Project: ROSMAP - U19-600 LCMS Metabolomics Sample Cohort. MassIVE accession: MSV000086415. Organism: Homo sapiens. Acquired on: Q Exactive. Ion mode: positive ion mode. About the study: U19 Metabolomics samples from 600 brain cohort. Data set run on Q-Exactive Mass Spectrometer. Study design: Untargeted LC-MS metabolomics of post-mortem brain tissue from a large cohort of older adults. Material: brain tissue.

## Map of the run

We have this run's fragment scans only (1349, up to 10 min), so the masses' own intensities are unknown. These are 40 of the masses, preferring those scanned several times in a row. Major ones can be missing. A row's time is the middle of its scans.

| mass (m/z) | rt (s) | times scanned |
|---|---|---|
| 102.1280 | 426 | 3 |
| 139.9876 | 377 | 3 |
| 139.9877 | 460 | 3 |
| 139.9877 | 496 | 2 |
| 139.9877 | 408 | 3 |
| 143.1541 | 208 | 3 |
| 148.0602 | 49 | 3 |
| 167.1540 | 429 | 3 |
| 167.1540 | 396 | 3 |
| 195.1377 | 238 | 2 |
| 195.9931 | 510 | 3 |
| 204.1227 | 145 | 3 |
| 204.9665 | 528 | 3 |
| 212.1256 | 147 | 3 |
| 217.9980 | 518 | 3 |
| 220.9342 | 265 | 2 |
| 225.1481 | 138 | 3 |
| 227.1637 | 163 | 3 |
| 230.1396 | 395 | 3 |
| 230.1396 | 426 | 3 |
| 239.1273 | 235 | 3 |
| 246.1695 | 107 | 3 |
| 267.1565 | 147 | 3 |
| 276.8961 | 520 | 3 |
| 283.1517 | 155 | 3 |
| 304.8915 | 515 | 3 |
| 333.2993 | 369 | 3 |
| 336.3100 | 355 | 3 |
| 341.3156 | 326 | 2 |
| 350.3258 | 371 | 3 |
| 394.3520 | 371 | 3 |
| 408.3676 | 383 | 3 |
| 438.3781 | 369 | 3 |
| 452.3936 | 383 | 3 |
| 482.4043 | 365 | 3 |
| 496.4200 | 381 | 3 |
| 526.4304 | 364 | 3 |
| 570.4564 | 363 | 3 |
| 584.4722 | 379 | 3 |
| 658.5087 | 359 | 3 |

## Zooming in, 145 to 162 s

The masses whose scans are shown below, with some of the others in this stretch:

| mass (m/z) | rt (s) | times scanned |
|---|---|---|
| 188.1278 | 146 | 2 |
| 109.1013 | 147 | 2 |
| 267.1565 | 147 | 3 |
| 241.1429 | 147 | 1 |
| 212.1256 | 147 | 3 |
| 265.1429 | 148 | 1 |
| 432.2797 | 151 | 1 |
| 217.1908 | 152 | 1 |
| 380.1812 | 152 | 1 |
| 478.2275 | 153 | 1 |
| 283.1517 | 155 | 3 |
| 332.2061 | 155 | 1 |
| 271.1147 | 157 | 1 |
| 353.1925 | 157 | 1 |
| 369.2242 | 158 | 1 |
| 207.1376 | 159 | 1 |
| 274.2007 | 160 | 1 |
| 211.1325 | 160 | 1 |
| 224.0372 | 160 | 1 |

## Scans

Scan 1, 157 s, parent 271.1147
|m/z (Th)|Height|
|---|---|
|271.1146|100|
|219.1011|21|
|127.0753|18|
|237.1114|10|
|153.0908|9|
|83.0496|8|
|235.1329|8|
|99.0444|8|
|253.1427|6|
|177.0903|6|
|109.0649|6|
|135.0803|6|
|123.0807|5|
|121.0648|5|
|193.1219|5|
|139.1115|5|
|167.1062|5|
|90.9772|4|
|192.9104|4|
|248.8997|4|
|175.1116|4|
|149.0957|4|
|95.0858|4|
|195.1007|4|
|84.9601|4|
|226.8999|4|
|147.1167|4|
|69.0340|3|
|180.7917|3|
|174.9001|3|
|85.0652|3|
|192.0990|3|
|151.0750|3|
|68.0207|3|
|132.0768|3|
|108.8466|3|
Composition C11H20NaO6+; not identified further. This ion alone may not settle the call. (p = 0.97).
Peaks:
- m/z 69.0340 C4H5O+
- m/z 83.0496 C5H7O+
- m/z 85.0652 C5H9O+
- m/z 95.0858 C7H11+
- m/z 99.0444 C5H7O2+
- m/z 109.0649 C7H9O+
- m/z 121.0648 C8H9O+
- m/z 123.0807 C8H11O+
- m/z 127.0753 C7H11O2+
- m/z 135.0803 C9H11O+
- m/z 139.1115 C9H15O+
- m/z 149.0957 C10H13O+
- m/z 151.0750 C9H11O2+
- m/z 153.0908 C9H13O2+
- m/z 167.1062 C10H15O2+
- m/z 177.0903 C11H13O2+
- m/z 271.1146 C11H20NaO6+ precursor

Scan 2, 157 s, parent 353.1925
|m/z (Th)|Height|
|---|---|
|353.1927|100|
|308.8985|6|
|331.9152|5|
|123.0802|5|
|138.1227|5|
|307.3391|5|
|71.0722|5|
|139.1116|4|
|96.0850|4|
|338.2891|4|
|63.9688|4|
Best ion formula, uncertain: C17H30NaO6+. This scan alone may not settle the call.

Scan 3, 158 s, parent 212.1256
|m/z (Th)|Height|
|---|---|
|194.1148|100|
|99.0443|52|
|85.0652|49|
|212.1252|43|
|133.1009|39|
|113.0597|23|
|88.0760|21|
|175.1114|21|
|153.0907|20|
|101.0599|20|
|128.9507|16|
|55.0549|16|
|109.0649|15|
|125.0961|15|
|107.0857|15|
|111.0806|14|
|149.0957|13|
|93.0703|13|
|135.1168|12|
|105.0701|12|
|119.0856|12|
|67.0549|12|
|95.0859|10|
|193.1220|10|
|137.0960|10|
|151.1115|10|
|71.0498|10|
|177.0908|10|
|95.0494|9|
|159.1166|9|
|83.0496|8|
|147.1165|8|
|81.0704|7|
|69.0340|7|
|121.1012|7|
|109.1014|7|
Precursor loses H2O to 194.1148. Low-mass fragments fit 101.0599 C5H9O2+, 88.0760 C4H10NO+, 85.0652 C5H9O+. Formula candidates: C9H19NNaO3+ 0.11.

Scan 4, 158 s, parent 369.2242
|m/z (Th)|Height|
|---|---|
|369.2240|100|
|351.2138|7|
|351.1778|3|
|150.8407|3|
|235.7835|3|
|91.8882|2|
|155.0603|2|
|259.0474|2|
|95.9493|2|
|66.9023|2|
Best ion formula, uncertain: C18H34NaO6+. This scan alone may not settle the call.

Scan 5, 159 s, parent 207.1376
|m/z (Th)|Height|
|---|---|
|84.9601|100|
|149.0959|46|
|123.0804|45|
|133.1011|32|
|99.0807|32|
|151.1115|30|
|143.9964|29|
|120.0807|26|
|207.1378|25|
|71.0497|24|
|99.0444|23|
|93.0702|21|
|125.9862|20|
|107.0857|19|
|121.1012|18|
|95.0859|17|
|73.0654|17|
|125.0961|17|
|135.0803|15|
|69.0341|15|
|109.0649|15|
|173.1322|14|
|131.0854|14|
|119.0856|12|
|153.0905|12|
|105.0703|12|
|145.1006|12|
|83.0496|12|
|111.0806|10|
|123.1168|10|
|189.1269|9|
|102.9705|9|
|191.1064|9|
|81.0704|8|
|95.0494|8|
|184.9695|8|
Low-mass fragments fit 173.1322 C13H17+, 151.1115 C10H15O+, 149.0959 C10H13O+, 135.0803 C9H11O+, 133.1011 C10H13+, 131.0854 C10H11+, 125.0961 C8H13O+, 123.1168 C9H15+, 123.0804 C8H11O+, 121.1012 C9H13+, 119.0856 C9H11+, 111.0806 C7H11O+, 109.0649 C7H9O+, 107.0857 C8H11+, 105.0703 C8H9+, 99.0807 C6H11O+, 99.0444 C5H7O2+, 95.0859 C7H11+, 95.0494 C6H7O+, 93.0702 C7H9+, 83.0496 C5H7O+, 81.0704 C6H9+.

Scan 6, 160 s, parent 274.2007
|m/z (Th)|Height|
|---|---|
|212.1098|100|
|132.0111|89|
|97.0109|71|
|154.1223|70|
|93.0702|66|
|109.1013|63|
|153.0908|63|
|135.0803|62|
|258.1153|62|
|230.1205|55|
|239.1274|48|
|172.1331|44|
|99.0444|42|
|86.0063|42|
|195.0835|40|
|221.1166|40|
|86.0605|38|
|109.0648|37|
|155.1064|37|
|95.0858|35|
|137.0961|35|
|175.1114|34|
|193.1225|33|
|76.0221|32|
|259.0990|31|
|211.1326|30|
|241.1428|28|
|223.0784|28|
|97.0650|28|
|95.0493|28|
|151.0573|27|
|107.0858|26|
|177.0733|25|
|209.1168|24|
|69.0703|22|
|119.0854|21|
Best ion formula, uncertain: C14H28NO4+. This ion alone may not settle the call. (p = 0.67).
Peaks:
- m/z 69.0703 C5H9+
- m/z 93.0702 C7H9+
- m/z 95.0493 C6H7O+
- m/z 95.0858 C7H11+
- m/z 97.0650 C6H9O+
- m/z 99.0444 C5H7O2+
- m/z 107.0858 C8H11+
- m/z 109.0648 C7H9O+
- m/z 109.1013 C8H13+
- m/z 119.0854 C9H11+
- m/z 135.0803 C9H11O+
- m/z 137.0961 C9H13O+
- m/z 154.1223 C9H16NO+
- m/z 155.1064 C9H15O2+
- m/z 172.1331 C9H18NO2+
- m/z 175.1114 C12H15O+
- m/z 193.1225 C12H17O2+
- m/z 211.1326 C12H19O3+

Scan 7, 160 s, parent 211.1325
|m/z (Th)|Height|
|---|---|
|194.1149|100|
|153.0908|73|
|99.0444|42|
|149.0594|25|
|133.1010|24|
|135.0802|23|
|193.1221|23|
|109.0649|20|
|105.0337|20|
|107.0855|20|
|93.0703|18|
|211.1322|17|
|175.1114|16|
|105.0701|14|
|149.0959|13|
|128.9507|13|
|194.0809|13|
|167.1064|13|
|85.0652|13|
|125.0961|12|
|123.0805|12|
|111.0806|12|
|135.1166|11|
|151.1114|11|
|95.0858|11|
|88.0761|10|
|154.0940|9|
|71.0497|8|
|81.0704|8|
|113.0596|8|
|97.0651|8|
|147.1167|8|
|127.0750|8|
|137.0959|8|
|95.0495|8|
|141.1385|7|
C12H19O3+; most likely C12H18O3 as [M+H]+. No structure assigned. (p = 0.91).
Peaks:
- m/z 71.0497 C4H7O+
- m/z 81.0704 C6H9+
- m/z 85.0652 C5H9O+
- m/z 93.0703 C7H9+
- m/z 95.0495 C6H7O+
- m/z 95.0858 C7H11+
- m/z 97.0651 C6H9O+
- m/z 99.0444 C5H7O2+
- m/z 105.0337 C7H5O+
- m/z 105.0701 C8H9+
- m/z 107.0855 C8H11+
- m/z 109.0649 C7H9O+
- m/z 111.0806 C7H11O+
- m/z 113.0596 C6H9O2+ (C6H10O lost)
- m/z 123.0805 C8H11O+ (C4H8O2 lost)
- m/z 125.0961 C8H13O+ (C4H6O2 lost)
- m/z 127.0750 C7H11O2+ (C5H8O lost)
- m/z 133.1010 C10H13+ (C2H6O3 lost)
- m/z 135.0802 C9H11O+ (C3H8O2 lost)
- m/z 135.1166 C10H15+ (C2H4O3 lost)
- m/z 137.0959 C9H13O+ (C3H6O2 lost)
- m/z 147.1167 C11H15+ (CH2O2 + H2O lost)
- m/z 149.0594 C9H9O2+
- m/z 149.0959 C10H13O+ (C2H6O2 lost)
- m/z 151.1114 C10H15O+ (C2H4O2 lost)
- m/z 153.0908 C9H13O2+ (C3H6O lost)
- m/z 167.1064 C10H15O2+ (C2H4O lost)
- m/z 175.1114 C12H15O+ (2 H2O lost)
- m/z 193.1221 C12H17O2+ (H2O lost)
- m/z 211.1322 C12H19O3+ precursor

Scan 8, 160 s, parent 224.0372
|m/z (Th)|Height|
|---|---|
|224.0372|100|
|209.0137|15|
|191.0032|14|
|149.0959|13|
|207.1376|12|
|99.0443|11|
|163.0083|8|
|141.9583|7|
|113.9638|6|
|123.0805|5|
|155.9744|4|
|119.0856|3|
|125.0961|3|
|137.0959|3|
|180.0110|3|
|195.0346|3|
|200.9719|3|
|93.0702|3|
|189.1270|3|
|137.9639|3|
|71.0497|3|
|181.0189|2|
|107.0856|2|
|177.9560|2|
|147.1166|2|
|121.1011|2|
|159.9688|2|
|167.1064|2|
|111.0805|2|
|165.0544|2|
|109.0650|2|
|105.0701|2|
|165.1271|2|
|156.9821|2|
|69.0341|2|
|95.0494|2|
C10H10NO3S+; most likely C10H9NO3S as [M+H]+. No structure assigned. This scan alone may not settle the call. (p = 0.80).
Peaks:
- m/z 69.0341 C4H5O+
- m/z 71.0497 C4H7O+
- m/z 93.0702 C7H9+
- m/z 95.0494 C6H7O+
- m/z 99.0443 C5H7O2+
- m/z 105.0701 C8H9+
- m/z 109.0650 C7H9O+
- m/z 113.9638 C3NO2S+
- m/z 156.9821 C5H3NO3S+•
- m/z 163.0083 C8H5NOS+•
- m/z 165.0544 C9H9O3+ (CHNS lost)
- m/z 180.0110 C8H6NO2S+ (C2H4O lost)
- m/z 181.0189 C8H7NO2S+•
- m/z 191.0032 C9H5NO2S+•
- m/z 195.0346 C9H9NO2S+•
- m/z 209.0137 C9H7NO3S+•
- m/z 224.0372 C10H10NO3S+ precursor

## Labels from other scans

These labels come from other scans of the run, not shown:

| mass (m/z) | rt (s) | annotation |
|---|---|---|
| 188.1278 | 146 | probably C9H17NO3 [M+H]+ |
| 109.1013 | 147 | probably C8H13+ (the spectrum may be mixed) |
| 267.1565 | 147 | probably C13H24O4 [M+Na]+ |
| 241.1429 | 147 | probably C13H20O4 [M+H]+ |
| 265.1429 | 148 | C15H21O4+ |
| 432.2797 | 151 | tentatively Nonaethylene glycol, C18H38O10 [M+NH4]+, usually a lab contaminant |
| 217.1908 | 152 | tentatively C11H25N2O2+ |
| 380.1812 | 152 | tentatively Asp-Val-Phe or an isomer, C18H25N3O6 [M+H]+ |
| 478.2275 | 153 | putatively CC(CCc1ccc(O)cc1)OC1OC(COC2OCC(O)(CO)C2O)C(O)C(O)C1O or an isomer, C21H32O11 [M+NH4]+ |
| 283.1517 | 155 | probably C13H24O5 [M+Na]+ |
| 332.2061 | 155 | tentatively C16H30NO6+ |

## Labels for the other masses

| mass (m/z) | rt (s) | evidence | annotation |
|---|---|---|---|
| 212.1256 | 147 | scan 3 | unknown |
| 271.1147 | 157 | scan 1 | probably C11H20NaO6+ |
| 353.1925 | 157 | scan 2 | tentatively C17H30NaO6+ |
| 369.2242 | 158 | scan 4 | tentatively C18H34NaO6+ |
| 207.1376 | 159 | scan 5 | unknown |
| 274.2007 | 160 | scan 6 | tentatively C14H28NO4+ |
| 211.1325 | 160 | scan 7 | probably C12H18O3 [M+H]+ |
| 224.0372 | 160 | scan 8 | probably C10H9NO3S [M+H]+ |